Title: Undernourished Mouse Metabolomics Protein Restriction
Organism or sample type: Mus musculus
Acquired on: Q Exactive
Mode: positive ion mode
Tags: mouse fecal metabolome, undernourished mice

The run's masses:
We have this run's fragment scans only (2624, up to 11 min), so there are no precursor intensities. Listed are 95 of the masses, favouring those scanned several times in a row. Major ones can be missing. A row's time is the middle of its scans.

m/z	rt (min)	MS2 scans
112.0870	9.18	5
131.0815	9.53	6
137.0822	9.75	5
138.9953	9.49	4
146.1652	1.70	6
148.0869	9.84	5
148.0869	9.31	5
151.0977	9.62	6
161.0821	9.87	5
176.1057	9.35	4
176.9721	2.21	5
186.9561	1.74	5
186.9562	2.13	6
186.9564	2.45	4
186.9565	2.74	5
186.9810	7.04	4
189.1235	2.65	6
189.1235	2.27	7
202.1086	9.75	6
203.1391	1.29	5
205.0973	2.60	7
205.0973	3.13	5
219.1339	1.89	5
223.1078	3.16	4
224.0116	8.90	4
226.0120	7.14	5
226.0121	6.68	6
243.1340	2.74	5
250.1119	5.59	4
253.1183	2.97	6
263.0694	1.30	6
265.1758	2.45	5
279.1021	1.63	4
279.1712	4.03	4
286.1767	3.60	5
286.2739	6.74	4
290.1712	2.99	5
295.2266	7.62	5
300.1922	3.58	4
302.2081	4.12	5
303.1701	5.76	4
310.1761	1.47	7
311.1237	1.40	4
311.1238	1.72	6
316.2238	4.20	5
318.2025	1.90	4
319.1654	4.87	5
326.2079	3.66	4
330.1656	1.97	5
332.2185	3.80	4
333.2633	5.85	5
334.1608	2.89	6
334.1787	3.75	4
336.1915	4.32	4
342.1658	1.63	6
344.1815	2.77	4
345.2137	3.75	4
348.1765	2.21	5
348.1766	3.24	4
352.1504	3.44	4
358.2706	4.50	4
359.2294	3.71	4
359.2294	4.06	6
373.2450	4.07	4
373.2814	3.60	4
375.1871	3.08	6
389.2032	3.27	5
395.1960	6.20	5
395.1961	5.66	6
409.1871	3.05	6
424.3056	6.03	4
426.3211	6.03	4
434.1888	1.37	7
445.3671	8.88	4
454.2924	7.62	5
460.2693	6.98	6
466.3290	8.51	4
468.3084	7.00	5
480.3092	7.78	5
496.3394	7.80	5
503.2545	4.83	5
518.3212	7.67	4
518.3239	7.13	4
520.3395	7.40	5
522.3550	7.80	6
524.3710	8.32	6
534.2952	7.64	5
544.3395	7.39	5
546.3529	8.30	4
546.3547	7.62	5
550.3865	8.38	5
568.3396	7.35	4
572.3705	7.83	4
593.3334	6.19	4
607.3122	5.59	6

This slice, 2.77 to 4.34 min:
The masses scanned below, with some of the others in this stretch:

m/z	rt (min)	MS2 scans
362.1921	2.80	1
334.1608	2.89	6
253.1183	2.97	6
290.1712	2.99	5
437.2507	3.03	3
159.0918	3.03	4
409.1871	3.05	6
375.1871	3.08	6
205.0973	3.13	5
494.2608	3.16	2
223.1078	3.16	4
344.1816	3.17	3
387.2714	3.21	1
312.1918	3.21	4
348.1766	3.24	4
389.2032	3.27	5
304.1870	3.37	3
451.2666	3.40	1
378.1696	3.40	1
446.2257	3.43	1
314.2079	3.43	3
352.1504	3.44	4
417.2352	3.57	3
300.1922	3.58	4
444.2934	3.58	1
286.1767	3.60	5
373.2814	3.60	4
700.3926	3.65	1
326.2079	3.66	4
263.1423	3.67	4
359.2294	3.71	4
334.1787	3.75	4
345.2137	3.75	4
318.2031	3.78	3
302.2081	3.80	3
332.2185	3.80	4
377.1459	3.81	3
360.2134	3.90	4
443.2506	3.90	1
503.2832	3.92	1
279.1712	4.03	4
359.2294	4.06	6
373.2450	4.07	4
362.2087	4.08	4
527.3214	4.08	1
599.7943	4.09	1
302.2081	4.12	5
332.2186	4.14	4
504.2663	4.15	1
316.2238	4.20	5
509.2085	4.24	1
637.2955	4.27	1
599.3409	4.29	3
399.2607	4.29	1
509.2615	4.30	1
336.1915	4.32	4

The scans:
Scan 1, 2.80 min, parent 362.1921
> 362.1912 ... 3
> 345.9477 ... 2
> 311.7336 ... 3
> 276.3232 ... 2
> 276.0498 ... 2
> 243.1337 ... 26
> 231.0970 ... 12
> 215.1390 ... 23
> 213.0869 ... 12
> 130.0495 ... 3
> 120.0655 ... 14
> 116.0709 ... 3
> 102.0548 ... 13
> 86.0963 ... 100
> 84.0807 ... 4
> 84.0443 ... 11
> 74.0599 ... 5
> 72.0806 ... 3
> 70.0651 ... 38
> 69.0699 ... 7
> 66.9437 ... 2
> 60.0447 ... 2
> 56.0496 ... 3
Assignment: Ion C15H28N3O7+, likely [M+H]+ of C15H27N3O7; structure open.
Ranked candidates for C15H27N3O7 [M+H]+: Ile-Glu-Thr, CCC(C)C(N)C(=O)NC(CCC(=O)O)C(=O)NC(C(=O)O)C(C)O 0.25; Leu-Glu-Thr, CC(C)CC(N)C(=O)NC(CCC(=O)O)C(=O)NC(C(=O)O)C(C)O 0.05; not listed 0.70
Peak formulas, by exact mass: 69.0699 = C5H9+; 70.0651 = C4H8N+; 74.0599 = C3H8NO+; 84.0443 = C4H6NO+; 86.0963 = C5H12N+; 102.0548 = C4H8NO2+; 120.0655 = C4H10NO3+; 213.0869 = C9H13N2O4+; 215.1390 = C10H19N2O3+; 231.0970 = C9H15N2O5+; 243.1337 = C11H19N2O4+; 362.1912 = precursor

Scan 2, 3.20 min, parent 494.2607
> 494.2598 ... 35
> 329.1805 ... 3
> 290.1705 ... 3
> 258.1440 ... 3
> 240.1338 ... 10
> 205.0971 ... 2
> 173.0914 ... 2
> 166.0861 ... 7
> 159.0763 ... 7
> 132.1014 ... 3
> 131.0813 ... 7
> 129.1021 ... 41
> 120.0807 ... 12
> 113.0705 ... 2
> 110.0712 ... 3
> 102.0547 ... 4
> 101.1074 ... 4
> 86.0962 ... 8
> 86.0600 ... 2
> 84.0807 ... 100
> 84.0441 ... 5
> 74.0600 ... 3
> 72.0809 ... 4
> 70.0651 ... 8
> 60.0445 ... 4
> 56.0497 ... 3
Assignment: Ion C23H36N5O7+, likely [M+H]+ of C23H35N5O7; structure open.
Ranked candidates for C23H35N5O7 [M+H]+: CC(NC(=O)C(CCC(=O)O)NC(=O)C(N)CCCCN)C(=O)NC(Cc1ccccc1)C(=O)O (in silico) 0.21; not listed 0.79
Peak formulas, by exact mass: 70.0651 = C4H8N+; 72.0809 = C4H10N+; 84.0441 = C4H6NO+; 84.0807 = C5H10N+; 86.0962 = C5H12N+; 101.1074 = C5H13N2+; 120.0807 = C8H10N+; 129.1021 = C6H13N2O+; 131.0813 = C5H11N2O2+; 159.0763 = C6H11N2O3+; 166.0861 = C9H12NO2+; 240.1338 = C11H18N3O3+; 494.2598 = precursor

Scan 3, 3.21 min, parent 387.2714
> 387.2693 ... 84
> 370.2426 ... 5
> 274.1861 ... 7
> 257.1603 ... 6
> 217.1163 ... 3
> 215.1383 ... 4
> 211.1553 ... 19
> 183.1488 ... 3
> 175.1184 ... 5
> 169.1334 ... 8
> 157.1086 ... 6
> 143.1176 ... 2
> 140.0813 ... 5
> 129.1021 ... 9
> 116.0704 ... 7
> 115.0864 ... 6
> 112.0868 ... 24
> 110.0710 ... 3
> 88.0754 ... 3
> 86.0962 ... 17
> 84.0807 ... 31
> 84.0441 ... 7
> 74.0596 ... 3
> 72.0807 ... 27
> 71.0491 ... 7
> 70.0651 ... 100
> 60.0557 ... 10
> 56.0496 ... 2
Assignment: Ion C17H35N6O4+, likely [M+H]+ of C17H34N6O4; structure open.
Peak formulas, by exact mass: 70.0651 = C4H8N+; 71.0491 = C4H7O+; 72.0807 = C4H10N+; 84.0441 = C4H6NO+; 84.0807 = C5H10N+; 86.0962 = C5H12N+; 112.0868 = C5H10N3+; 115.0864 = C5H11N2O+; 116.0704 = C5H10NO2+; 129.1021 = C6H13N2O+; 140.0813 = C6H10N3O+; 157.1086 = C6H13N4O+; 169.1334 = C9H17N2O+; 175.1184 = C6H15N4O2+; 211.1553 = C10H19N4O+; 215.1383 = C10H19N2O3+; 257.1603 = C11H21N4O3+; 274.1861 = C11H24N5O3+; 387.2693 = precursor

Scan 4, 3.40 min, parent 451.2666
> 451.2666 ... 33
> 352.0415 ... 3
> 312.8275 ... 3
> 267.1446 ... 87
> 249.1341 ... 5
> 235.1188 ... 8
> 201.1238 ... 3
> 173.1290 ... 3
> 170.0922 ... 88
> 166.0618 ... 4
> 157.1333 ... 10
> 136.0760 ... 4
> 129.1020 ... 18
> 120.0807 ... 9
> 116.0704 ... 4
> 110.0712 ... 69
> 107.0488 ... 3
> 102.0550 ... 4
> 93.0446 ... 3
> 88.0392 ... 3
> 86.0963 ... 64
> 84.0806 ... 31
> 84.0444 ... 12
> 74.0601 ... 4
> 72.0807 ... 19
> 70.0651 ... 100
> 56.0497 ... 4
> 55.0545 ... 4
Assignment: Tentative composition C21H35N6O5+. This spectrum alone may not be enough to confirm it.
Peak formulas, by exact mass: 70.0651 = C4H8N+; 72.0807 = C4H10N+; 74.0601 = C3H8NO+; 84.0444 = C4H6NO+; 84.0806 = C5H10N+; 86.0963 = C5H12N+; 110.0712 = C5H8N3+; 116.0704 = C5H10NO2+; 120.0807 = C8H10N+; 129.1020 = C6H13N2O+; 157.1333 = C8H17N2O+; 170.0922 = C7H12N3O2+; 235.1188 = C11H15N4O2+; 249.1341 = C12H17N4O2+; 267.1446 = C12H19N4O3+; 451.2666 = precursor

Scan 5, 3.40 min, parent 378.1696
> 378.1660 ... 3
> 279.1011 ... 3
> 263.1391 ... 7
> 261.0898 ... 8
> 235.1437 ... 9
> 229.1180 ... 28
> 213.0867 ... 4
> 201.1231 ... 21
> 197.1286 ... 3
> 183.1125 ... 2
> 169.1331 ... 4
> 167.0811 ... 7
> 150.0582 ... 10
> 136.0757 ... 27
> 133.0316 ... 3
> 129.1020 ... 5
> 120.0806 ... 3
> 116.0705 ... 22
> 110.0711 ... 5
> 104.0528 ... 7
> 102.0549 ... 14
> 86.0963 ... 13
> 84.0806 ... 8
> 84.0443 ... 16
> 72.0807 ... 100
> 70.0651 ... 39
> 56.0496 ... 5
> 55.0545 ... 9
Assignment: Ion C15H28N3O6S+, likely [M+H]+ of C15H27N3O6S; structure open. Likely class: Polypeptides.
Ranked candidates for C15H27N3O6S [M+H]+: Val-Glu-Met, CSCCC(NC(=O)C(CCC(=O)O)NC(=O)C(N)C(C)C)C(=O)O 0.50; not listed 0.50
Peak formulas, by exact mass: 55.0545 = C4H7+; 56.0496 = C3H6N+; 70.0651 = C4H8N+; 72.0807 = C4H10N+; 84.0443 = C4H6NO+; 84.0806 = C5H10N+; 86.0963 = C5H12N+; 102.0549 = C4H8NO2+; 104.0528 = C4H10NS+; 110.0711 = C5H8N3+; 116.0705 = C5H10NO2+; 129.1020 = C6H13N2O+; 136.0757 = C8H10NO+; 150.0582 = C5H12NO2S+; 167.0811 = C8H11N2O2+; 201.1231 = C9H17N2O3+; 229.1180 = C10H17N2O4+; 235.1437 = C13H19N2O2+; 261.0898 = C10H17N2O4S+; 263.1391 = C14H19N2O3+; 378.1660 = precursor

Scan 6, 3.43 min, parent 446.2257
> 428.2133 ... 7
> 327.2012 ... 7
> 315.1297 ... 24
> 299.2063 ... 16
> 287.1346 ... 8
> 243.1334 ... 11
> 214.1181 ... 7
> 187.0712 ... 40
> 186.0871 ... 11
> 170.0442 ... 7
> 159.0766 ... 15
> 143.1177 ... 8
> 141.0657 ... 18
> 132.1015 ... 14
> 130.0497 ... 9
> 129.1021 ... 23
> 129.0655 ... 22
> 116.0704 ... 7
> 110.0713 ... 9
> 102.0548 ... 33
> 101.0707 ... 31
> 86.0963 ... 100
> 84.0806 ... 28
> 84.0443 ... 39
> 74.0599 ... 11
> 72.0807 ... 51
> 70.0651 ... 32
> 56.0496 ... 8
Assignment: Ion C18H32N5O8+, likely [M+H]+ of C18H31N5O8; structure open.
Peak formulas, by exact mass: 56.0496 = C3H6N+; 70.0651 = C4H8N+; 72.0807 = C4H10N+; 74.0599 = C3H8NO+; 84.0443 = C4H6NO+; 84.0806 = C5H10N+; 86.0963 = C5H12N+; 101.0707 = C4H9N2O+; 102.0548 = C4H8NO2+; 110.0713 = C5H8N3+; 116.0704 = C5H10NO2+; 129.0655 = C5H9N2O2+; 129.1021 = C6H13N2O+; 130.0497 = C5H8NO3+; 132.1015 = C6H14NO2+; 141.0657 = C6H9N2O2+; 143.1177 = C7H15N2O+; 159.0766 = C6H11N2O3+; 170.0442 = C7H8NO4+; 186.0871 = C7H12N3O3+; 187.0712 = C7H11N2O4+; 214.1181 = C9H16N3O3+; 243.1334 = C11H19N2O4+; 287.1346 = C11H19N4O5+; 299.2063 = C14H27N4O3+; 315.1297 = C12H19N4O6+; 428.2133 = C18H30N5O7+ (loss of H2O)

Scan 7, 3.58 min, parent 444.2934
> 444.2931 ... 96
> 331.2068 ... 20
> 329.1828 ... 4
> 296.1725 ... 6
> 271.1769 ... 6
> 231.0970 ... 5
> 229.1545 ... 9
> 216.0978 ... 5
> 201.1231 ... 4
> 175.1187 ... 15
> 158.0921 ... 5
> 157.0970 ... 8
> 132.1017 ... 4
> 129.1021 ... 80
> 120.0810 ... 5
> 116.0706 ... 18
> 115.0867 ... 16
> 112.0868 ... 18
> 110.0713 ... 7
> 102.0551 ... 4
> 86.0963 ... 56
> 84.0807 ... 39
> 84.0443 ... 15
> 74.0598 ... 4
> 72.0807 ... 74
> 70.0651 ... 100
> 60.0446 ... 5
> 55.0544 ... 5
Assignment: By mass alone: 158.0921 C6H12N3O2+, 157.0970 C7H13N2O2+, 129.1021 C6H13N2O+, 116.0706 C5H10NO2+, 115.0867 C5H11N2O+, 112.0868 C5H10N3+, 110.0713 C5H8N3+, 86.0963 C5H12N+, 84.0807 C5H10N+, 84.0443 C4H6NO+, 72.0807 C4H10N+, 70.0651 C4H8N+, 60.0446 C2H6NO+. Often a marker: 86.0963 (leucine or isoleucine immonium), 84.0807 (lysine or pipecolate immonium), 70.0651 (proline immonium); isomers are possible. No confident formula. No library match.

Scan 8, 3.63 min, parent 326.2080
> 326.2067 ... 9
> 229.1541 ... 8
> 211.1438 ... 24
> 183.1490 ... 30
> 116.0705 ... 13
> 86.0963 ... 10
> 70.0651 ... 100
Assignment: Ion C16H28N3O4+, likely [M+H]+ of C16H27N3O4; structure open.
Ranked candidates for C16H27N3O4 [M+H]+: Pro-Ile-Pro, CCC(C)C(NC(=O)C1CCCN1)C(=O)N1CCCC1C(=O)O 0.15; Ile-Pro-Pro, CCC(C)C(N)C(=O)N1CCCC1C(=O)N1CCCC1C(=O)O 0.08; Pro-Leu-Pro, CC(C)CC(NC(=O)C1CCCN1)C(=O)N1CCCC1C(=O)O 0.07; not listed 0.70
Peak formulas, by exact mass: 70.0651 = C4H8N+; 86.0963 = C5H12N+; 116.0705 = C5H10NO2+; 183.1490 = C10H19N2O+; 211.1438 = C11H19N2O2+; 229.1541 = C11H21N2O3+ (loss of C5H7NO); 326.2067 = precursor

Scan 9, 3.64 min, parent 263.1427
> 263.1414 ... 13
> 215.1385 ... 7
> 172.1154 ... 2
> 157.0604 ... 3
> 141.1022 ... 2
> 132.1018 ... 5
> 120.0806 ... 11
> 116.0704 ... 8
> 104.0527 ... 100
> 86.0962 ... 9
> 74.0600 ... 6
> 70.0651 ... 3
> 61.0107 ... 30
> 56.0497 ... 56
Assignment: Ion C11H23N2O3S+, likely [M+H]+ of C11H22N2O3S; structure open.
Ranked candidates for C11H22N2O3S [M+H]+: methionylisoleucine, CCC(C)C(NC(=O)C(N)CCSC)C(=O)O 0.42; Met-Leu, CSCCC(N)C(=O)NC(CC(C)C)C(=O)O 0.17; not listed 0.41
Peak formulas, by exact mass: 56.0497 = C3H6N+; 61.0107 = C2H5S+; 74.0600 = C3H8NO+; 86.0962 = C5H12N+; 104.0527 = C4H10NS+; 116.0704 = C5H10NO2+; 120.0806 = C8H10N+; 132.1018 = C6H14NO2+; 215.1385 = C10H19N2O3+ (loss of CH4S); 263.1414 = precursor

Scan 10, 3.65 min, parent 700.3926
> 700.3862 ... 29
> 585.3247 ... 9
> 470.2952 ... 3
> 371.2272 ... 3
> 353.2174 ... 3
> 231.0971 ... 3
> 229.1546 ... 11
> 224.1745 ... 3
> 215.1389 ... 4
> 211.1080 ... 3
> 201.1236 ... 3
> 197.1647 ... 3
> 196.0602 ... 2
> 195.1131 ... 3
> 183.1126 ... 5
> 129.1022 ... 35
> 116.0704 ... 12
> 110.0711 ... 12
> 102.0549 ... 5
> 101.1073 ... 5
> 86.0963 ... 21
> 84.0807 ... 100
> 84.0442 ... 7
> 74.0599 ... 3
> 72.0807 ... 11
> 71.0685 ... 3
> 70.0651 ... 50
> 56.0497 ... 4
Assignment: By mass alone: 129.1022 C6H13N2O+, 116.0704 C5H10NO2+, 110.0711 C5H8N3+, 102.0549 C4H8NO2+, 101.1073 C5H13N2+, 86.0963 C5H12N+, 84.0807 C5H10N+, 84.0442 C4H6NO+, 72.0807 C4H10N+, 70.0651 C4H8N+. Often a marker: 86.0963 (leucine or isoleucine immonium), 84.0807 (lysine or pipecolate immonium), 70.0651 (proline immonium); isomers are possible. No confident formula. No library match.

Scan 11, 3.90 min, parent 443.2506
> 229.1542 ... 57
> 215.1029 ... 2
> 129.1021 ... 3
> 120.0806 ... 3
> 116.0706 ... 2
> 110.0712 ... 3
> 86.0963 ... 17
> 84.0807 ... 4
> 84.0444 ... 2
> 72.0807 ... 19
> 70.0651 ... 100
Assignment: Ion C20H35N4O7+, likely [M+H]+ of C20H34N4O7; structure open.
Ranked candidates for C20H34N4O7 [M+H]+: CC(C)CC(NC(=O)C1CCCN1C(=O)C(NC(=O)C(N)CC(=O)O)C(C)C)C(=O)O (in silico) 0.07; CCC(C)C(NC(=O)C1CCCN1C(=O)C(NC(=O)C(N)CC(=O)O)C(C)C)C(=O)O (in silico) 0.04; not listed 0.89
Peak formulas, by exact mass: 70.0651 = C4H8N+; 72.0807 = C4H10N+; 84.0807 = C5H10N+; 86.0963 = C5H12N+; 229.1542 = C11H21N2O3+

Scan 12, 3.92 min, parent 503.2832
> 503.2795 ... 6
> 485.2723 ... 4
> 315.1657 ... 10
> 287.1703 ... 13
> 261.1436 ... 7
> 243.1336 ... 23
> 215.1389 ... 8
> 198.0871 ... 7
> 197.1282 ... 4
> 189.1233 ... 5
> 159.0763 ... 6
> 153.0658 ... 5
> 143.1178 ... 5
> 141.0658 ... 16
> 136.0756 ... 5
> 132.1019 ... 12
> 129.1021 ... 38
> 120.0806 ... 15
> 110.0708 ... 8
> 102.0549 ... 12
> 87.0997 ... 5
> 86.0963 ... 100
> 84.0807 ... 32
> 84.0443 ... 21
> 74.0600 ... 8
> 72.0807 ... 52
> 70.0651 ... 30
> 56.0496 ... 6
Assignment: By mass alone: 159.0763 C6H11N2O3+, 141.0658 C6H9N2O2+, 136.0756 C8H10NO+, 132.1019 C6H14NO2+, 129.1021 C6H13N2O+, 120.0806 C8H10N+, 110.0708 C5H8N3+, 102.0549 C4H8NO2+, 86.0963 C5H12N+, 84.0807 C5H10N+, 84.0443 C4H6NO+, 74.0600 C3H8NO+, 72.0807 C4H10N+, 70.0651 C4H8N+, 56.0496 C3H6N+. Often a marker: 120.0806 (phenylalanine immonium), 86.0963 (leucine or isoleucine immonium), 84.0807 (lysine or pipecolate immonium); isomers are possible. Formula candidates: C24H40N4NaO6+ 0.14. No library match.

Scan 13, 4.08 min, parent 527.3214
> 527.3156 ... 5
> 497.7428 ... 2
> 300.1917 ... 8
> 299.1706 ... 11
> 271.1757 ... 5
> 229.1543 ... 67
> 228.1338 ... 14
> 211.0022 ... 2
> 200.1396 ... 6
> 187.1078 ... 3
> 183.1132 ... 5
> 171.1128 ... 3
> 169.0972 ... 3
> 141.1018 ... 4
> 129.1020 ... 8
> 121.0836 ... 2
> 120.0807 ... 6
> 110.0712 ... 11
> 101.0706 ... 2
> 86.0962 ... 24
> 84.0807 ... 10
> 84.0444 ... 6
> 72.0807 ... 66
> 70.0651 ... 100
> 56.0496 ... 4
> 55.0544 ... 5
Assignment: Ion C24H43N6O7+, likely [M+H]+ of C24H42N6O7; structure open.
Peak formulas, by exact mass: 55.0544 = C4H7+; 70.0651 = C4H8N+; 72.0807 = C4H10N+; 84.0444 = C4H6NO+; 84.0807 = C5H10N+; 86.0962 = C5H12N+; 110.0712 = C5H8N3+; 120.0807 = C8H10N+; 129.1020 = C6H13N2O+; 141.1018 = C7H13N2O+; 183.1132 = C9H15N2O2+; 200.1396 = C9H18N3O2+; 228.1338 = C10H18N3O3+; 229.1543 = C11H21N2O3+; 271.1757 = C12H23N4O3+; 299.1706 = C13H23N4O4+; 300.1917 = C14H26N3O4+; 527.3156 = precursor

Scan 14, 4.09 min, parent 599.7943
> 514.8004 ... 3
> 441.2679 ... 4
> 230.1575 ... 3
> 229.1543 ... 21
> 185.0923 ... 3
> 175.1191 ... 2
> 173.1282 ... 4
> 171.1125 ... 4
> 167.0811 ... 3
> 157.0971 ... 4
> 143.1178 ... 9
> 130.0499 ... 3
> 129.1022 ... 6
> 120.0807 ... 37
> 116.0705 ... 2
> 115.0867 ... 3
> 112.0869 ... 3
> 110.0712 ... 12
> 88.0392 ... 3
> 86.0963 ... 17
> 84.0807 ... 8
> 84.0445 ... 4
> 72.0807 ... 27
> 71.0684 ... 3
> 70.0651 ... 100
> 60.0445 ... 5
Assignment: By mass alone: 143.1178 C7H15N2O+, 129.1022 C6H13N2O+, 120.0807 C8H10N+, 110.0712 C5H8N3+, 86.0963 C5H12N+, 84.0807 C5H10N+, 72.0807 C4H10N+, 70.0651 C4H8N+. Often a marker: 120.0807 (phenylalanine immonium), 86.0963 (leucine or isoleucine immonium), 70.0651 (proline immonium); isomers are possible. No confident formula. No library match.

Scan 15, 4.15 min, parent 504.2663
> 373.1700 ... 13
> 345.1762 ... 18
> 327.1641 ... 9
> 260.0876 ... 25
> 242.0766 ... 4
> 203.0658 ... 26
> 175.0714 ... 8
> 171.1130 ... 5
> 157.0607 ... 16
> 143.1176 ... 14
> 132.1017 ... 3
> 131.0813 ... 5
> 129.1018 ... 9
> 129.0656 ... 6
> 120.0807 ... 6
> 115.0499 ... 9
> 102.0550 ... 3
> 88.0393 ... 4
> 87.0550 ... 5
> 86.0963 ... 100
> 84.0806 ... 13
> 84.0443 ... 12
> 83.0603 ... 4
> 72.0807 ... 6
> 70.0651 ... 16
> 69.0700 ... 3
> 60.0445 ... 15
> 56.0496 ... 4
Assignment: Ion C21H38N5O9+, likely [M+H]+ of C21H37N5O9; structure open.
Peak formulas, by exact mass: 60.0445 = C2H6NO+; 70.0651 = C4H8N+; 72.0807 = C4H10N+; 83.0603 = C4H7N2+; 84.0443 = C4H6NO+; 84.0806 = C5H10N+; 86.0963 = C5H12N+; 87.0550 = C3H7N2O+; 115.0499 = C4H7N2O2+; 120.0807 = C8H10N+; 129.0656 = C5H9N2O2+; 129.1018 = C6H13N2O+; 131.0813 = C5H11N2O2+; 143.1176 = C7H15N2O+; 157.0607 = C6H9N2O3+; 171.1130 = C8H15N2O2+; 175.0714 = C6H11N2O4+; 203.0658 = C7H11N2O5+; 260.0876 = C9H14N3O6+; 327.1641 = C13H27O9+; 345.1762 = C14H25N4O6+; 373.1700 = C15H25N4O7+

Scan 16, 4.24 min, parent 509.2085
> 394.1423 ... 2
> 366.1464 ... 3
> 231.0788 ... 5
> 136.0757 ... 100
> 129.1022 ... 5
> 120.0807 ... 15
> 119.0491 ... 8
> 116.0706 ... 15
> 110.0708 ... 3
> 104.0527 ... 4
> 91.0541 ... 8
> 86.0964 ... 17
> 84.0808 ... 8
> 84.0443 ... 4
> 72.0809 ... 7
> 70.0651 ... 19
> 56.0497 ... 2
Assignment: By mass alone: 136.0757 C8H10NO+, 129.1022 C6H13N2O+, 120.0807 C8H10N+, 116.0706 C5H10NO2+, 91.0541 C7H7+, 86.0964 C5H12N+, 84.0808 C5H10N+, 72.0809 C4H10N+, 70.0651 C4H8N+. Often a marker: 136.0757 (tyrosine immonium), 86.0964 (leucine or isoleucine immonium), 70.0651 (proline immonium); isomers are possible. No confident formula. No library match.

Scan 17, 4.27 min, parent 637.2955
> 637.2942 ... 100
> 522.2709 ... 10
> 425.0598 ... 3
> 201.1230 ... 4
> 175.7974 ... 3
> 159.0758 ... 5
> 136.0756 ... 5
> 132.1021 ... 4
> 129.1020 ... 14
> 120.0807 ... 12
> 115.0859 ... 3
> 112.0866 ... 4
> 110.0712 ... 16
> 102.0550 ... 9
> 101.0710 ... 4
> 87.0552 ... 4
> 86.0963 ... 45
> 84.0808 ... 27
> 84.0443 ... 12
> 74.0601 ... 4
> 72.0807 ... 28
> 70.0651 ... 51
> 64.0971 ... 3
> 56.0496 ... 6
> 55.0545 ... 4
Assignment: Ion C27H46KN6O9+, likely [M+K]+ of C27H46N6O9; structure open. This ion alone may not settle the call.
Peak formulas, by exact mass: 55.0545 = C4H7+; 56.0496 = C3H6N+; 70.0651 = C4H8N+; 72.0807 = C4H10N+; 74.0601 = C3H8NO+; 84.0443 = C4H6NO+; 84.0808 = C5H10N+; 86.0963 = C5H12N+; 87.0552 = C3H7N2O+; 101.0710 = C4H9N2O+; 102.0550 = C4H8NO2+; 110.0712 = C5H8N3+; 112.0866 = C5H10N3+; 115.0859 = C5H11N2O+; 120.0807 = C8H10N+; 129.1020 = C6H13N2O+; 132.1021 = C6H14NO2+; 136.0756 = C8H10NO+; 637.2942 = precursor

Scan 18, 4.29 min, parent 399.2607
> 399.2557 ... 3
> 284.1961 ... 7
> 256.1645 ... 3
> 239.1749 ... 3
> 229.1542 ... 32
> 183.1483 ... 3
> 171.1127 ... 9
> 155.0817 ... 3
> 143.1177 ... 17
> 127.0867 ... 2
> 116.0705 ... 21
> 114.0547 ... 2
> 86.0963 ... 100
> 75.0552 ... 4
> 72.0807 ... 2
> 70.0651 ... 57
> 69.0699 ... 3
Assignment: Ion C19H35N4O5+, likely [M+H]+ of C19H34N4O5; structure open.
Ranked candidates for C19H34N4O5 [M+H]+: CCC(C)C(NC(=O)CN)C(=O)NC(C(=O)N1CCCC1C(=O)O)C(C)CC (in silico) 0.07; CCC(C)C(NC(=O)CN)C(=O)NC(CC(C)C)C(=O)N1CCCC1C(=O)O (in silico) 0.06; not listed 0.87
Peak formulas, by exact mass: 70.0651 = C4H8N+; 75.0552 = C2H7N2O+; 86.0963 = C5H12N+; 116.0705 = C5H10NO2+; 143.1177 = C7H15N2O+; 171.1127 = C8H15N2O2+; 229.1542 = C11H21N2O3+; 284.1961 = C14H26N3O3+; 399.2557 = precursor

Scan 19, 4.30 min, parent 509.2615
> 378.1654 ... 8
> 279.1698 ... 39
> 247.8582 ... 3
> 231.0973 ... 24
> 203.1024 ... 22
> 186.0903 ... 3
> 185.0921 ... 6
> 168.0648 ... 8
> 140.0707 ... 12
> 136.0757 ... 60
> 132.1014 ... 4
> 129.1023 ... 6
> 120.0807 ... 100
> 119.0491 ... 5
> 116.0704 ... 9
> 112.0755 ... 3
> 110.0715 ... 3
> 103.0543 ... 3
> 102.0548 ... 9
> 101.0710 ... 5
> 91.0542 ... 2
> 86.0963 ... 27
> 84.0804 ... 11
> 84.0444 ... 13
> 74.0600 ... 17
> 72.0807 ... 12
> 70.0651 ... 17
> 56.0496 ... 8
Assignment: Tentative composition C24H37N4O8+. This ion alone may not settle the call.
Peak formulas, by exact mass: 56.0496 = C3H6N+; 70.0651 = C4H8N+; 72.0807 = C4H10N+; 74.0600 = C3H8NO+; 84.0444 = C4H6NO+; 84.0804 = C5H10N+; 86.0963 = C5H12N+; 101.0710 = C4H9N2O+; 102.0548 = C4H8NO2+; 116.0704 = C5H10NO2+; 119.0491 = C8H7O+; 120.0807 = C8H10N+; 129.1023 = C6H13N2O+; 136.0757 = C8H10NO+; 140.0707 = C7H10NO2+; 168.0648 = C8H10NO3+; 185.0921 = C8H13N2O3+; 203.1024 = C8H15N2O4+; 231.0973 = C9H15N2O5+; 279.1698 = C15H23N2O3+; 378.1654 = C18H24N3O6+

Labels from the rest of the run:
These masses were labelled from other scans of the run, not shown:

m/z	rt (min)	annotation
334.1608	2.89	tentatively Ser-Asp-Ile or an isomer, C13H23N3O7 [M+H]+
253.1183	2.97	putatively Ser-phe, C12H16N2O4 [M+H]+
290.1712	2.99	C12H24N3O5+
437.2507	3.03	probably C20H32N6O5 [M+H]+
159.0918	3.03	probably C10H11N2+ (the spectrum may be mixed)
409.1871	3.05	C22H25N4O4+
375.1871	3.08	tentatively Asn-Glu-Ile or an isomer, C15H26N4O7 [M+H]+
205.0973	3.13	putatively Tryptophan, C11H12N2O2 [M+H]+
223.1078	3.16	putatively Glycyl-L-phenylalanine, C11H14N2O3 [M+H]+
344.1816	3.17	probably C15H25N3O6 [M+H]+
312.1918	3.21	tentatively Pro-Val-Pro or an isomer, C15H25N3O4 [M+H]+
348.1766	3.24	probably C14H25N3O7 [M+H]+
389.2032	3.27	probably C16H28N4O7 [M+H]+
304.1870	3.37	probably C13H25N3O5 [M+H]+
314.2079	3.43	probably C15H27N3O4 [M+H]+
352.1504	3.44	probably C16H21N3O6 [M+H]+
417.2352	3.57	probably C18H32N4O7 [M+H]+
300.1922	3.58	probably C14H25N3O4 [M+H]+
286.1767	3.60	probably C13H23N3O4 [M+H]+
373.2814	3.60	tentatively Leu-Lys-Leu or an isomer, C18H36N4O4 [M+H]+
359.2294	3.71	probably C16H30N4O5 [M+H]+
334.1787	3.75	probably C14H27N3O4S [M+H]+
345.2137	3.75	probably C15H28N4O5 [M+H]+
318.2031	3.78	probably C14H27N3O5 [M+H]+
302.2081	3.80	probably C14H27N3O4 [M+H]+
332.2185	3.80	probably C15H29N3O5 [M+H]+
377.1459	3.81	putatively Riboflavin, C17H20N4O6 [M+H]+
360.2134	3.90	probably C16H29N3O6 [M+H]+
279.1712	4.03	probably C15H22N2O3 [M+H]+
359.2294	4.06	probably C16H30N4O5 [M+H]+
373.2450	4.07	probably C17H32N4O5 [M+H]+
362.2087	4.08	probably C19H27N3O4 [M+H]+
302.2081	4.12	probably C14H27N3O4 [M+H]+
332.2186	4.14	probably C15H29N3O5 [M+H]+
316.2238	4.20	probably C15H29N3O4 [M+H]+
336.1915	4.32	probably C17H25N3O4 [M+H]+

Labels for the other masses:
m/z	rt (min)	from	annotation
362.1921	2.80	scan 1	probably C15H27N3O7 [M+H]+
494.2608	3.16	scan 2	probably C23H35N5O7 [M+H]+
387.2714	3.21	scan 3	probably C17H34N6O4 [M+H]+
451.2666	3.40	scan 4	tentatively C21H35N6O5+
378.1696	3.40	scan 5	probably C15H27N3O6S [M+H]+
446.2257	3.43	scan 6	probably C18H31N5O8 [M+H]+
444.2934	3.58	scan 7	no label
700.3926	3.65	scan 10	no label
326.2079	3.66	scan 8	probably C16H27N3O4 [M+H]+
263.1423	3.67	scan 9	probably C11H22N2O3S [M+H]+
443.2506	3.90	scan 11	probably C20H34N4O7 [M+H]+
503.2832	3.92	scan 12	no label
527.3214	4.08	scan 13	probably C24H42N6O7 [M+H]+
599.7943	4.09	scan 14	no label
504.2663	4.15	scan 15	probably C21H37N5O9 [M+H]+
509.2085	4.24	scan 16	no label
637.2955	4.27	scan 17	probably C27H46N6O9 [M+K]+
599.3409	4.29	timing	probably [M+H]+ of the molecule that gives 637.2955 (C27H46N6O9)
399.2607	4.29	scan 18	probably C19H34N4O5 [M+H]+
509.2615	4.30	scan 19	tentatively C24H37N4O8+

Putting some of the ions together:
- At 4.27 min, 2 masses probably come from one molecule, C27H46N6O9: 637.2955 [M+K]+ and 599.3409 [M+H]+.